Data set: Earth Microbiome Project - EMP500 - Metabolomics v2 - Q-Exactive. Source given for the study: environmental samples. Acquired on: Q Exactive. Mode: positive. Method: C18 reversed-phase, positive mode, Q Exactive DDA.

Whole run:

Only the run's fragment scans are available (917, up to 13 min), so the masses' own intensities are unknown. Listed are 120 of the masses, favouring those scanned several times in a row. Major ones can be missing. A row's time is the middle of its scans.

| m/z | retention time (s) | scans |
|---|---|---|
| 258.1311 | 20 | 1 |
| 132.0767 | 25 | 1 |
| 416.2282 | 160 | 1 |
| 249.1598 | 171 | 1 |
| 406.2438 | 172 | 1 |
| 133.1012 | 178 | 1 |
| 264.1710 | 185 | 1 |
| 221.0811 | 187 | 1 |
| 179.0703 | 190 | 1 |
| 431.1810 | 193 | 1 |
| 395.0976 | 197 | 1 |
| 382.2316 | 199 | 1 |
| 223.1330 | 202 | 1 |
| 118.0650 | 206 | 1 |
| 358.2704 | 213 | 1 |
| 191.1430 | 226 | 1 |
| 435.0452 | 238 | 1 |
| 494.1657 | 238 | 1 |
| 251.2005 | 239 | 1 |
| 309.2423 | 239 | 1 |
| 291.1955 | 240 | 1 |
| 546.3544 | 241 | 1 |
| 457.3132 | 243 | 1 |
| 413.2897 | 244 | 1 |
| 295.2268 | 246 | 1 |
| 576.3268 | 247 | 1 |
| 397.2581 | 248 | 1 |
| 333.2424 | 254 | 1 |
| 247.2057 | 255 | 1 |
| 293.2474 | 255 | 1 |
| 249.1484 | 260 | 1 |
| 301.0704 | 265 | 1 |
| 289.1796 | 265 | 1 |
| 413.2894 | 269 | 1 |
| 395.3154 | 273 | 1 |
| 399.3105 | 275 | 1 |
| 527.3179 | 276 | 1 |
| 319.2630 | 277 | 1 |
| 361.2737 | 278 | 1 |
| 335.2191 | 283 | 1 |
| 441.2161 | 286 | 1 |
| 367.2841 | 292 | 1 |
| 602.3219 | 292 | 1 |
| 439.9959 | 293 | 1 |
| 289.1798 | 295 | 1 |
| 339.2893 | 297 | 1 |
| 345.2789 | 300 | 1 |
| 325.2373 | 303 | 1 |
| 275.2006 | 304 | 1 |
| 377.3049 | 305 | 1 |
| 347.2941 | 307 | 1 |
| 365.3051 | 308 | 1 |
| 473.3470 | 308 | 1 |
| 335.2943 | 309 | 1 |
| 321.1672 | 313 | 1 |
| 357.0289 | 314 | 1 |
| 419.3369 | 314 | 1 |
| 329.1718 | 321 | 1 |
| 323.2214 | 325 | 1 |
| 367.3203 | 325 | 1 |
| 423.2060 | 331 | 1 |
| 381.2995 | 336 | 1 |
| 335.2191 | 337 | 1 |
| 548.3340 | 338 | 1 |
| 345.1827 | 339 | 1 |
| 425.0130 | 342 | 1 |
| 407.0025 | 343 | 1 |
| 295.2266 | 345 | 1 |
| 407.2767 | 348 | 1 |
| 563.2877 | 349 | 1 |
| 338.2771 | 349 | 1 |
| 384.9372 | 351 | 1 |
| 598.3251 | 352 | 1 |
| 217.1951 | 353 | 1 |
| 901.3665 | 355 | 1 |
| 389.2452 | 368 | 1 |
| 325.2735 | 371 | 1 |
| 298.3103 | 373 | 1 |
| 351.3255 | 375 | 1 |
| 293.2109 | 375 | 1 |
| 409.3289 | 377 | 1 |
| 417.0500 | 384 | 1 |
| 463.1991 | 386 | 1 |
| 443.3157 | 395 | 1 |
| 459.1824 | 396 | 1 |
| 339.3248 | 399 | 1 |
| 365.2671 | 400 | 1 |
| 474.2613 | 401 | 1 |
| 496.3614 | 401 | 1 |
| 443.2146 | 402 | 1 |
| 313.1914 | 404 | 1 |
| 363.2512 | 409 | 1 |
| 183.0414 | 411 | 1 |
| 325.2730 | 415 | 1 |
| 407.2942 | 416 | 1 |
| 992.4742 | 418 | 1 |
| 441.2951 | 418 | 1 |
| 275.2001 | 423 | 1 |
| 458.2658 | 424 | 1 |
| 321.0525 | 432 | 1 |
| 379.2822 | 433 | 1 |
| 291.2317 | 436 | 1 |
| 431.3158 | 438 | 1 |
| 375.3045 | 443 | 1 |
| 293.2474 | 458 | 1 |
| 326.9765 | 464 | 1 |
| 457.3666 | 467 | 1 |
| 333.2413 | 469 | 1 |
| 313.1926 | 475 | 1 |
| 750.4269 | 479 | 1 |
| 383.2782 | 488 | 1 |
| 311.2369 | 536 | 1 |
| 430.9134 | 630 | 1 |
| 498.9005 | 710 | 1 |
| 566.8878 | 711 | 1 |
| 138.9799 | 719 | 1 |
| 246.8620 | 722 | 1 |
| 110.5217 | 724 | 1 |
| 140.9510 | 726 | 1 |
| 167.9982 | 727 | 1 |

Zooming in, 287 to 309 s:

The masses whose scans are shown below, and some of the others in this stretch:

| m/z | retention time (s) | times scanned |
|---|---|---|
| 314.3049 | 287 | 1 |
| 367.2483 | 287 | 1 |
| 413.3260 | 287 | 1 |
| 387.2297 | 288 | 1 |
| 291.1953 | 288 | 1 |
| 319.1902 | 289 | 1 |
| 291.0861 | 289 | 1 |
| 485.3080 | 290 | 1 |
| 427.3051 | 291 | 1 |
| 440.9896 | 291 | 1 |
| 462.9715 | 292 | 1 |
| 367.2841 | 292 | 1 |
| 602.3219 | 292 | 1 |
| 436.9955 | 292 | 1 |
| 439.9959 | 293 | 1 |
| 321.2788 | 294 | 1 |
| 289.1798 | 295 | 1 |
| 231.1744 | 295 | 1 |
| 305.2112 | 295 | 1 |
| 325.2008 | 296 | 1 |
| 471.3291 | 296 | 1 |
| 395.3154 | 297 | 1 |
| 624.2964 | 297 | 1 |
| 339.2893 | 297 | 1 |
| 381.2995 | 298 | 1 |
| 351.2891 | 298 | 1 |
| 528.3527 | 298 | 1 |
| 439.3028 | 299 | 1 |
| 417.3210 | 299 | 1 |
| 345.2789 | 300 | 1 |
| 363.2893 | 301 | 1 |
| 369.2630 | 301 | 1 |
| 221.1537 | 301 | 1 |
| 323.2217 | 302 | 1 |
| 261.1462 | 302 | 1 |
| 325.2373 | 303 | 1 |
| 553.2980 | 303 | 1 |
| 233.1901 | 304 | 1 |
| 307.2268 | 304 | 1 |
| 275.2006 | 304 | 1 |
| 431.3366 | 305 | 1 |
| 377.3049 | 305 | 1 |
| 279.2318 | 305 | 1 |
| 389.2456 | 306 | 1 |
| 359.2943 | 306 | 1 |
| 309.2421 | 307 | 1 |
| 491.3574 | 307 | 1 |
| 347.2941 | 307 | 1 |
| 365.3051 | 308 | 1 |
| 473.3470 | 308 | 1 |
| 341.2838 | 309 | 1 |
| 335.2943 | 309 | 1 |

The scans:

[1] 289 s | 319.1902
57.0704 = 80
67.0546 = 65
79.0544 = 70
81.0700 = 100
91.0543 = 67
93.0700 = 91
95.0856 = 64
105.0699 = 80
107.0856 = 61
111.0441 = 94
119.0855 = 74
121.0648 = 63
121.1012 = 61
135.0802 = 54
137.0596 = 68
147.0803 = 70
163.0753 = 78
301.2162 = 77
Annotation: The ion is C19H27O4+.
Peak assignments:
  163.0753: C10H11O2+
  147.0803: C10H11O+
  137.0596: C8H9O2+
  135.0802: C9H11O+
  121.0648: C8H9O+
  119.0855: C9H11+
  111.0441: C6H7O2+
  107.0856: C8H11+
  105.0699: C8H9+
  95.0856: C7H11+
  93.0700: C7H9+
  91.0543: C7H7+
  81.0700: C6H9+
  79.0544: C6H7+
  67.0546: C5H7+
  57.0704: C4H9+

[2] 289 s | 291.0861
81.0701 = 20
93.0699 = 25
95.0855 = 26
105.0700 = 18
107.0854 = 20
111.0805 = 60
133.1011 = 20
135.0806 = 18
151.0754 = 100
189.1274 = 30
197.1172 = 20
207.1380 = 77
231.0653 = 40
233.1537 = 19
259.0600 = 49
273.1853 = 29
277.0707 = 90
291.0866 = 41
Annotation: Likely formula C15H14O6 ([M+H]+, ion C15H15O6+).
Peak assignments:
  291.0866: C15H15O6+ precursor
  277.0707: C14H13O6+ (CH2 lost)
  259.0600: C14H11O5+ (CH4O lost)
  231.0653: C13H11O4+ (C2H4O2 lost)
  151.0754: C9H11O2+
  135.0806: C9H11O+
  111.0805: C7H11O+
  107.0854: C8H11+
  105.0700: C8H9+
  95.0855: C7H11+
  93.0699: C7H9+
  81.0701: C6H9+
Ranked candidates for C15H14O6 [M+H]+:
  Plumericin, CC=C1C(=O)OC23C=CC4C(C(=O)OC)=COC(OC12)C43 0.28
  Longichromone A, CC=Cc1cc(=O)c2c(C(=O)OC)cc(OC)c(O)c2o1 0.03
  none of these 0.69

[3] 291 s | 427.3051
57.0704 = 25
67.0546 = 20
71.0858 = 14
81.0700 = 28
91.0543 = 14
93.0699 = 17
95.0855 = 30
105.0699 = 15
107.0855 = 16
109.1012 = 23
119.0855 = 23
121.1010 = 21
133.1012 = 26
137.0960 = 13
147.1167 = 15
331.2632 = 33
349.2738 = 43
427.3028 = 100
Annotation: Ion C24H43O6+; neutral C24H42O6, RDBE 4; structure open.
Peak assignments:
  427.3028: C24H43O6+ precursor
  349.2738: C22H37O3+ (C2H6O3 lost)
  331.2632: C22H35O2+
  137.0960: C9H13O+
  119.0855: C9H11+
  109.1012: C8H13+
  107.0855: C8H11+
  105.0699: C8H9+
  95.0855: C7H11+
  93.0699: C7H9+
  91.0543: C7H7+
  81.0700: C6H9+
  71.0858: C5H11+
  67.0546: C5H7+
  57.0704: C4H9+

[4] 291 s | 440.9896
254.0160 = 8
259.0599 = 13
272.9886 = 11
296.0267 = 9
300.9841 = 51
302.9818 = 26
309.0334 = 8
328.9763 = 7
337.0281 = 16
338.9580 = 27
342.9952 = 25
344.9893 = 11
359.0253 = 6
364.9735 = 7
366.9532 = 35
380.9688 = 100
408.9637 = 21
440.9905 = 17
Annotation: Mass differences fit CH4O to 408.9637, C2H4O2 to 380.9688.

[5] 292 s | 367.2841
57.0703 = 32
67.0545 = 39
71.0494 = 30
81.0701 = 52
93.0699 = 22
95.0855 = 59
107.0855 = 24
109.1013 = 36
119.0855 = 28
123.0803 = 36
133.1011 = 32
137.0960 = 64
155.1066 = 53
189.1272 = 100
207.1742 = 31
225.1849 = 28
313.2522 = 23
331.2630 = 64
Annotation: The ion is C22H39O4+.
Peak assignments:
  331.2630: C22H35O2+ (2 H2O lost)
  313.2522: C22H33O+ (3 H2O lost)
  225.1849: C14H25O2+
  207.1742: C14H23O+
  189.1272: C13H17O+
  155.1066: C9H15O2+
  137.0960: C9H13O+
  123.0803: C8H11O+
  119.0855: C9H11+
  109.1013: C8H13+
  107.0855: C8H11+
  95.0855: C7H11+
  93.0699: C7H9+
  81.0701: C6H9+
  71.0494: C4H7O+
  67.0545: C5H7+
  57.0703: C4H9+

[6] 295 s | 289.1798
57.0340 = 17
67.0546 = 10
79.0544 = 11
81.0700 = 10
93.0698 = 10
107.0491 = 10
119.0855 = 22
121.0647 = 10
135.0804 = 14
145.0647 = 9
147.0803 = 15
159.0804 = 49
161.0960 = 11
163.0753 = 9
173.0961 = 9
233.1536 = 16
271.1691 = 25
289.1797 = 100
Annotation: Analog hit: FA 18:4;O | [M+H-H2O]+ | delta +13.9793 | +O -H2. Ion formula C18H25O3+. The link is tentative.
Peak assignments:
  289.1797: C18H25O3+ precursor
  271.1691: C18H23O2+ (H2O lost)
  233.1536: C15H21O2+ (C3H4O lost)
  173.0961: C12H13O+
  163.0753: C10H11O2+
  161.0960: C11H13O+
  159.0804: C11H11O+
  147.0803: C10H11O+
  145.0647: C10H9O+
  135.0804: C9H11O+
  121.0647: C8H9O+
  119.0855: C9H11+
  107.0491: C7H7O+
  93.0698: C7H9+
  81.0700: C6H9+
  79.0544: C6H7+
  67.0546: C5H7+
  57.0340: C3H5O+

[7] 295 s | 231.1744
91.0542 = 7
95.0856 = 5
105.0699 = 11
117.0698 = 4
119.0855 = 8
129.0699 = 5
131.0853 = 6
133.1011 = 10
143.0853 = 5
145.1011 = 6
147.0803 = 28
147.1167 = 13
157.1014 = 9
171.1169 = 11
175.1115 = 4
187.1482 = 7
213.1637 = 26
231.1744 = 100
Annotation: The ion is C16H23O+.
Peak assignments:
  231.1744: C16H23O+ precursor
  213.1637: C16H21+ (H2O lost)
  187.1482: C14H19+ (C2H4O lost)
  175.1115: C12H15O+ (C4H8 lost)
  171.1169: C13H15+ (C3H8O lost)
  157.1014: C12H13+ (C4H10O lost)
  147.0803: C10H11O+ (C6H12 lost)
  143.0853: C11H11+ (C5H12O lost)
  129.0699: C10H9+
  119.0855: C9H11+
  117.0698: C9H9+
  105.0699: C8H9+
  95.0856: C7H11+
  91.0542: C7H7+

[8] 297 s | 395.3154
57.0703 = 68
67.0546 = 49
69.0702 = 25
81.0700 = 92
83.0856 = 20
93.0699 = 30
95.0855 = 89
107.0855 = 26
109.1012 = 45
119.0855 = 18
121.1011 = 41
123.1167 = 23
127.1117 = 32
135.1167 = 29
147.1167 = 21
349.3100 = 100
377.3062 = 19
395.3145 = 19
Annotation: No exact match. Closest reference: FA 20:2;O ([M+H-H2O]+ 307.2632), shifted by +88.0524 (+C4H8O2). Ion formula C24H43O4+. The link is tentative.
Peak assignments:
  395.3145: C24H43O4+ precursor
  119.0855: C9H11+
  109.1012: C8H13+
  107.0855: C8H11+
  95.0855: C7H11+
  93.0699: C7H9+
  83.0856: C6H11+
  81.0700: C6H9+
  69.0702: C5H9+
  67.0546: C5H7+
  57.0703: C4H9+

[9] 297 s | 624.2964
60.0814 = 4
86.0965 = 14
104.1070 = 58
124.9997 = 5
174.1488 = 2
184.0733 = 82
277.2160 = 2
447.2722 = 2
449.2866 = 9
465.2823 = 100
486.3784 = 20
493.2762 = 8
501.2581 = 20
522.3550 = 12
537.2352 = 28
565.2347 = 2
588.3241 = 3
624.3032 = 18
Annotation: Small ions: 104.1070 C5H14NO+, 86.0965 C5H12N+. Often a marker: 104.1070 (choline); isomers are possible.

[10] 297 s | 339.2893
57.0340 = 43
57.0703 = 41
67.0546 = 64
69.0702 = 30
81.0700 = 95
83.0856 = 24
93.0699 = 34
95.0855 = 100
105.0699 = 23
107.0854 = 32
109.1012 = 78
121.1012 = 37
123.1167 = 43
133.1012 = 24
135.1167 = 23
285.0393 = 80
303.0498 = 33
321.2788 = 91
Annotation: The ion is C21H39O3+.
Peak assignments:
  321.2788: C21H37O2+ (H2O lost)
  109.1012: C8H13+
  107.0854: C8H11+
  105.0699: C8H9+
  95.0855: C7H11+
  93.0699: C7H9+
  83.0856: C6H11+
  81.0700: C6H9+
  69.0702: C5H9+
  67.0546: C5H7+
  57.0703: C4H9+
  57.0340: C3H5O+

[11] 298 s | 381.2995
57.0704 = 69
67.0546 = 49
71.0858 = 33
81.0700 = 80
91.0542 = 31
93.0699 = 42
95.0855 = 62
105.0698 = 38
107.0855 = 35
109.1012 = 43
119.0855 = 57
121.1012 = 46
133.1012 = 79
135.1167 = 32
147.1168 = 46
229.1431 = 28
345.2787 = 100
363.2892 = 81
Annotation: The ion is C23H41O4+.
Peak assignments:
  363.2892: C23H39O3+ (H2O lost)
  345.2787: C23H37O2+ (2 H2O lost)
  229.1431: C12H21O4+
  119.0855: C9H11+
  109.1012: C8H13+
  107.0855: C8H11+
  105.0698: C8H9+
  95.0855: C7H11+
  93.0699: C7H9+
  91.0542: C7H7+
  81.0700: C6H9+
  71.0858: C5H11+
  67.0546: C5H7+
  57.0704: C4H9+

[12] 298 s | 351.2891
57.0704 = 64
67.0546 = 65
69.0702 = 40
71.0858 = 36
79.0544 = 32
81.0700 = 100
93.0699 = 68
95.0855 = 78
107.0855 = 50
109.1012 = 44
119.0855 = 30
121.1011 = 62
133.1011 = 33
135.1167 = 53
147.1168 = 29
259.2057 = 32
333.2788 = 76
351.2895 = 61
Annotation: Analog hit: FA 18:3;O | [M+H]+ | delta +56.0626 | +C4H8. So [M+H]+ of C22H38O3. Reads as C4H8 more (longer chain). The scaffold is a hypothesis.
Peak assignments:
  351.2895: C22H39O3+ precursor
  333.2788: C22H37O2+ (H2O lost)
  119.0855: C9H11+
  109.1012: C8H13+
  107.0855: C8H11+
  95.0855: C7H11+
  93.0699: C7H9+
  81.0700: C6H9+
  79.0544: C6H7+
  71.0858: C5H11+
  69.0702: C5H9+
  67.0546: C5H7+
  57.0704: C4H9+

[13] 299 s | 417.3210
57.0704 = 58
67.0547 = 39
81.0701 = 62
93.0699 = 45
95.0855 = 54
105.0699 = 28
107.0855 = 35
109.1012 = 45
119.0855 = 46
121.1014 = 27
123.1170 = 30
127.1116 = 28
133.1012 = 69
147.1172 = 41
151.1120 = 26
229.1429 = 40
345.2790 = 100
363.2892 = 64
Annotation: Best ion formula, uncertain: C23H45O6+.
Peak assignments:
  363.2892: C23H39O3+ (3 H2O lost)
  345.2790: C23H37O2+
  229.1429: C12H21O4+
  151.1120: C10H15O+
  127.1116: C8H15O+
  119.0855: C9H11+
  109.1012: C8H13+
  107.0855: C8H11+
  105.0699: C8H9+
  95.0855: C7H11+
  93.0699: C7H9+
  81.0701: C6H9+
  67.0547: C5H7+
  57.0704: C4H9+

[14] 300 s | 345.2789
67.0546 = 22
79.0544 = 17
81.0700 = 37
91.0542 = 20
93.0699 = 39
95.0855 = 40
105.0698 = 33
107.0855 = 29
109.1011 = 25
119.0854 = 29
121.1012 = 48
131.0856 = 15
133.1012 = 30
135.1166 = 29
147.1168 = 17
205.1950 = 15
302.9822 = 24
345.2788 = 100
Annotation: The ion is C23H37O2+.
Peak assignments:
  345.2788: C23H37O2+ precursor
  205.1950: C15H25+
  119.0854: C9H11+
  109.1011: C8H13+
  107.0855: C8H11+
  105.0698: C8H9+
  95.0855: C7H11+
  93.0699: C7H9+
  91.0542: C7H7+
  81.0700: C6H9+
  79.0544: C6H7+
  67.0546: C5H7+

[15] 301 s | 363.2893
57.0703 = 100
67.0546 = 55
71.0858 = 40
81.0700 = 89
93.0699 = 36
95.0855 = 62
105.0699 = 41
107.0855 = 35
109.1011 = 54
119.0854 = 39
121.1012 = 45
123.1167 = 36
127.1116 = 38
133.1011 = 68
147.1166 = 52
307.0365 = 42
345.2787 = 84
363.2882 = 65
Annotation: The ion is C23H39O3+.
Peak assignments:
  363.2882: C23H39O3+ precursor
  345.2787: C23H37O2+ (H2O lost)
  127.1116: C8H15O+
  119.0854: C9H11+
  109.1011: C8H13+
  107.0855: C8H11+
  105.0699: C8H9+
  95.0855: C7H11+
  93.0699: C7H9+
  81.0700: C6H9+
  71.0858: C5H11+
  67.0546: C5H7+
  57.0703: C4H9+

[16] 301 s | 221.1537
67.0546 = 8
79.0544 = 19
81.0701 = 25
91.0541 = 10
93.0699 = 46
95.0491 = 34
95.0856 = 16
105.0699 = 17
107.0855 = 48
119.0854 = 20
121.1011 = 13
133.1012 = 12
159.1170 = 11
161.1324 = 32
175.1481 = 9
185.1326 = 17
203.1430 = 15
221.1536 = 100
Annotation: The ion is C14H21O2+.
Peak assignments:
  221.1536: C14H21O2+ precursor
  203.1430: C14H19O+ (H2O lost)
  185.1326: C14H17+ (2 H2O lost)
  175.1481: C13H19+ (CH2O2 lost)
  161.1324: C12H17+ (C2H4O2 lost)
  159.1170: C12H15+ (C2H6O2 lost)
  119.0854: C9H11+
  107.0855: C8H11+
  105.0699: C8H9+
  95.0856: C7H11+
  95.0491: C6H7O+
  93.0699: C7H9+
  91.0541: C7H7+
  81.0701: C6H9+
  79.0544: C6H7+
  67.0546: C5H7+

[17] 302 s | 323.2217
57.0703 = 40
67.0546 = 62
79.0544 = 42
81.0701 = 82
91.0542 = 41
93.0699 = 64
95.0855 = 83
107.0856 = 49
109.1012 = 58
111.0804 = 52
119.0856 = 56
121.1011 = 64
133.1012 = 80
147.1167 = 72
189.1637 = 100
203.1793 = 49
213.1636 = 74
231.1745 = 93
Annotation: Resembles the [M+H]+ spectrum of MG 18:3 (m/z 353.2686); the precursor differs by -C2H6. Ion C19H31O4+, neutral C19H30O4. Treat the relationship as a lead only.
Peak assignments:
  231.1745: C16H23O+ (C3H8O3 lost)
  213.1636: C16H21+
  203.1793: C15H23+
  119.0856: C9H11+
  111.0804: C7H11O+
  109.1012: C8H13+
  107.0856: C8H11+
  95.0855: C7H11+
  93.0699: C7H9+
  91.0542: C7H7+
  81.0701: C6H9+
  79.0544: C6H7+
  67.0546: C5H7+
  57.0703: C4H9+

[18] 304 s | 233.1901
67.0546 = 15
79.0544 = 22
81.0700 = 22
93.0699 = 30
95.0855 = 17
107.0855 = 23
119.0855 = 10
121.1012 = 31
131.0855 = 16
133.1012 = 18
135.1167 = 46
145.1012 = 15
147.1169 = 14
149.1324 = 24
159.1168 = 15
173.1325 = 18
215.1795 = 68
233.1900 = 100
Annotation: The ion is C16H25O+.
Peak assignments:
  233.1900: C16H25O+ precursor
  215.1795: C16H23+ (H2O lost)
  173.1325: C13H17+ (C3H8O lost)
  159.1168: C12H15+ (C4H10O lost)
  149.1324: C11H17+ (C5H8O lost)
  119.0855: C9H11+
  107.0855: C8H11+
  95.0855: C7H11+
  93.0699: C7H9+
  81.0700: C6H9+
  79.0544: C6H7+
  67.0546: C5H7+

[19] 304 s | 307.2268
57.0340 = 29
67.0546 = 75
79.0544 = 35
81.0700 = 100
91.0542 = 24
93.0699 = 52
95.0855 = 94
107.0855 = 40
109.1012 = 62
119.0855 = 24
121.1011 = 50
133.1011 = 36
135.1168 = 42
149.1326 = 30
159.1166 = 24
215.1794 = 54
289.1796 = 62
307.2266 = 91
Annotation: The ion is C19H31O3+.
Peak assignments:
  307.2266: C19H31O3+ precursor
  215.1794: C16H23+ (C3H8O3 lost)
  159.1166: C12H15+
  149.1326: C11H17+
  119.0855: C9H11+
  109.1012: C8H13+
  107.0855: C8H11+
  95.0855: C7H11+
  93.0699: C7H9+
  91.0542: C7H7+
  81.0700: C6H9+
  79.0544: C6H7+
  67.0546: C5H7+
  57.0340: C3H5O+

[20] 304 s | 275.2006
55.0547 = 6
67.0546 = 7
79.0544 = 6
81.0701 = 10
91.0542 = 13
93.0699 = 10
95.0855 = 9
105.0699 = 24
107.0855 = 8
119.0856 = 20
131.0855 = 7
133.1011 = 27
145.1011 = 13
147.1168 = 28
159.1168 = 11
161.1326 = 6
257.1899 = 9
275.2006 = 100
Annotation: The ion is C18H27O2+.
Peak assignments:
  275.2006: C18H27O2+ precursor
  257.1899: C18H25O+ (H2O lost)
  161.1326: C12H17+
  159.1168: C12H15+
  119.0856: C9H11+
  107.0855: C8H11+
  105.0699: C8H9+
  95.0855: C7H11+
  93.0699: C7H9+
  91.0542: C7H7+
  81.0701: C6H9+
  79.0544: C6H7+
  67.0546: C5H7+
  55.0547: C4H7+

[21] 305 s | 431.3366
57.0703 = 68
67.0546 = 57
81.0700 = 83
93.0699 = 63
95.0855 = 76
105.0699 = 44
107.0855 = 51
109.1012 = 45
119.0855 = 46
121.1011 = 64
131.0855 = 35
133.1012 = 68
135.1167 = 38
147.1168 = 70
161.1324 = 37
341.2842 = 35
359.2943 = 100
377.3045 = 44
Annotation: Likely formula C24H46O6 ([M+H]+, ion C24H47O6+).
Peak assignments:
  377.3045: C24H41O3+ (3 H2O lost)
  359.2943: C24H39O2+
  341.2842: C24H37O+
  161.1324: C12H17+
  119.0855: C9H11+
  109.1012: C8H13+
  107.0855: C8H11+
  105.0699: C8H9+
  95.0855: C7H11+
  93.0699: C7H9+
  81.0700: C6H9+
  67.0546: C5H7+
  57.0703: C4H9+

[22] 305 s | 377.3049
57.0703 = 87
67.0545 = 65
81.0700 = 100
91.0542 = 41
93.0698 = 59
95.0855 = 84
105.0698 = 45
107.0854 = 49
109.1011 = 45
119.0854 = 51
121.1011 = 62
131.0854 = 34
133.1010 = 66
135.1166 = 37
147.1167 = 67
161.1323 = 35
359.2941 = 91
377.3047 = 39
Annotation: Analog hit: FA 18:2;O3 | [M+H-2H2O]+ | delta +84.0939 | +C6H12. That gives C24H41O3+. Most simply C6H12 more (longer chain), position undetermined. The formula is firmer than the structure.
Peak assignments:
  377.3047: C24H41O3+ precursor
  359.2941: C24H39O2+ (H2O lost)
  161.1323: C12H17+
  119.0854: C9H11+
  109.1011: C8H13+
  107.0854: C8H11+
  105.0698: C8H9+
  95.0855: C7H11+
  93.0698: C7H9+
  91.0542: C7H7+
  81.0700: C6H9+
  67.0545: C5H7+

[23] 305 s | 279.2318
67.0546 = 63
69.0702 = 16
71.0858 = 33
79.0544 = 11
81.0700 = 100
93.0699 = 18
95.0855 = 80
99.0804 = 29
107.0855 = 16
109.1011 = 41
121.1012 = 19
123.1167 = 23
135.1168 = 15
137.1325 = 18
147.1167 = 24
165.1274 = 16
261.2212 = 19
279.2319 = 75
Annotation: The ion is C18H31O2+.
Peak assignments:
  279.2319: C18H31O2+ precursor
  261.2212: C18H29O+ (H2O lost)
  165.1274: C11H17O+
  137.1325: C10H17+
  109.1011: C8H13+
  107.0855: C8H11+
  99.0804: C6H11O+
  95.0855: C7H11+
  93.0699: C7H9+
  81.0700: C6H9+
  79.0544: C6H7+
  71.0858: C5H11+
  69.0702: C5H9+
  67.0546: C5H7+

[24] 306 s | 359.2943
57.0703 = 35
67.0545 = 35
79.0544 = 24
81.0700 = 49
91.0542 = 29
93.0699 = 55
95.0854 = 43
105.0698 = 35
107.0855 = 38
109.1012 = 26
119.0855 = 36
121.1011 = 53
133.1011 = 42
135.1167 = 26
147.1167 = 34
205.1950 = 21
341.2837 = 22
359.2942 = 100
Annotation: The ion is C24H39O2+.
Peak assignments:
  359.2942: C24H39O2+ precursor
  341.2837: C24H37O+ (H2O lost)
  205.1950: C15H25+
  119.0855: C9H11+
  109.1012: C8H13+
  107.0855: C8H11+
  105.0698: C8H9+
  95.0854: C7H11+
  93.0699: C7H9+
  91.0542: C7H7+
  81.0700: C6H9+
  79.0544: C6H7+
  67.0545: C5H7+
  57.0703: C4H9+

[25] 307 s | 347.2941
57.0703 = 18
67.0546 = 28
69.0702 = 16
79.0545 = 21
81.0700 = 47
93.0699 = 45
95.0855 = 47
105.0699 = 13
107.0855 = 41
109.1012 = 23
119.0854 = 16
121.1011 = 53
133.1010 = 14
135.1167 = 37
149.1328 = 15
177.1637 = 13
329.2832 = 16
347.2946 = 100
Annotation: The ion is C23H39O2+.
Peak assignments:
  347.2946: C23H39O2+ precursor
  329.2832: C23H37O+ (H2O lost)
  177.1637: C13H21+
  149.1328: C11H17+
  119.0854: C9H11+
  109.1012: C8H13+
  107.0855: C8H11+
  105.0699: C8H9+
  95.0855: C7H11+
  93.0699: C7H9+
  81.0700: C6H9+
  79.0545: C6H7+
  69.0702: C5H9+
  67.0546: C5H7+
  57.0703: C4H9+

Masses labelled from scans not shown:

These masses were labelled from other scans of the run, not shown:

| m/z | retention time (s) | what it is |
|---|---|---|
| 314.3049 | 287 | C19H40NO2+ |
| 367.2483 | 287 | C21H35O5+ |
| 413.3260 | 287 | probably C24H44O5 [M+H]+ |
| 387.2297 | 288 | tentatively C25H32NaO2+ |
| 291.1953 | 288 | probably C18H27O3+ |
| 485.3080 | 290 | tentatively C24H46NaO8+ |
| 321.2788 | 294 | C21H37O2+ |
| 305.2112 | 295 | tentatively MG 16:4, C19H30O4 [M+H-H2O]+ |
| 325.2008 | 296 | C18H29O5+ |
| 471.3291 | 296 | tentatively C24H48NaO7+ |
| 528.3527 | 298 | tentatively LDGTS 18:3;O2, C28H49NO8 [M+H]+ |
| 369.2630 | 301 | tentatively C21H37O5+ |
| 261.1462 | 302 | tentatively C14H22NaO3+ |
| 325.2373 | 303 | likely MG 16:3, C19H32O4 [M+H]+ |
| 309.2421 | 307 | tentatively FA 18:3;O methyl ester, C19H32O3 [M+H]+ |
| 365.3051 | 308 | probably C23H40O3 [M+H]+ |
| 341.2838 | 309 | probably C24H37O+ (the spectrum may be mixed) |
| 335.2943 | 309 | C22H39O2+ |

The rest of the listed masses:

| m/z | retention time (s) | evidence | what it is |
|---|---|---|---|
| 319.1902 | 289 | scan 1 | C19H27O4+ |
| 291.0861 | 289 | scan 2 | probably C15H14O6 [M+H]+ |
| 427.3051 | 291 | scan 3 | C24H43O6+ |
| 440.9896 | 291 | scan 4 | unlabelled |
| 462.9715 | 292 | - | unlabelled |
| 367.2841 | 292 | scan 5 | C22H39O4+ |
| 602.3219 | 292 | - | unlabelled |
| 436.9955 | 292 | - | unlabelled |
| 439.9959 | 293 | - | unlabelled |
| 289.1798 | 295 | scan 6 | C18H25O3+ |
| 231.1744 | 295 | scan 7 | C16H23O+ |
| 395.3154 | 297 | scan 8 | C24H43O4+ |
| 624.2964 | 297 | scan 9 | unlabelled |
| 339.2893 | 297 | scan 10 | C21H39O3+ |
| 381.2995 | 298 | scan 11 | C23H41O4+ |
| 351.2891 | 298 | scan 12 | probably C22H38O3 [M+H]+ |
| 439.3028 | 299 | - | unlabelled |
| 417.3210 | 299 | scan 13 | tentatively C23H45O6+ |
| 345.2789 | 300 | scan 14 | C23H37O2+ |
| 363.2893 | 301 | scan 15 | C23H39O3+ |
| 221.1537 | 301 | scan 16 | C14H21O2+ |
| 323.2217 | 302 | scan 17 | probably C19H30O4 [M+H]+ |
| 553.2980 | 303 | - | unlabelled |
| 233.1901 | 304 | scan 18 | C16H25O+ |
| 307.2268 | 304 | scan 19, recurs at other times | C19H31O3+ (perhaps background, or a peak's tail) |
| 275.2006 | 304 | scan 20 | C18H27O2+ |
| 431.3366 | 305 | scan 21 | probably C24H46O6 [M+H]+ |
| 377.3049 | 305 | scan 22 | C24H41O3+ |
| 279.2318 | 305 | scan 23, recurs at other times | C18H31O2+ (perhaps background, or a peak's tail) |
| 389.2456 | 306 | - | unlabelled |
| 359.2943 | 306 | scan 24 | C24H39O2+ |
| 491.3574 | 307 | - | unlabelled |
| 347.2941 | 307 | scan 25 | C23H39O2+ |
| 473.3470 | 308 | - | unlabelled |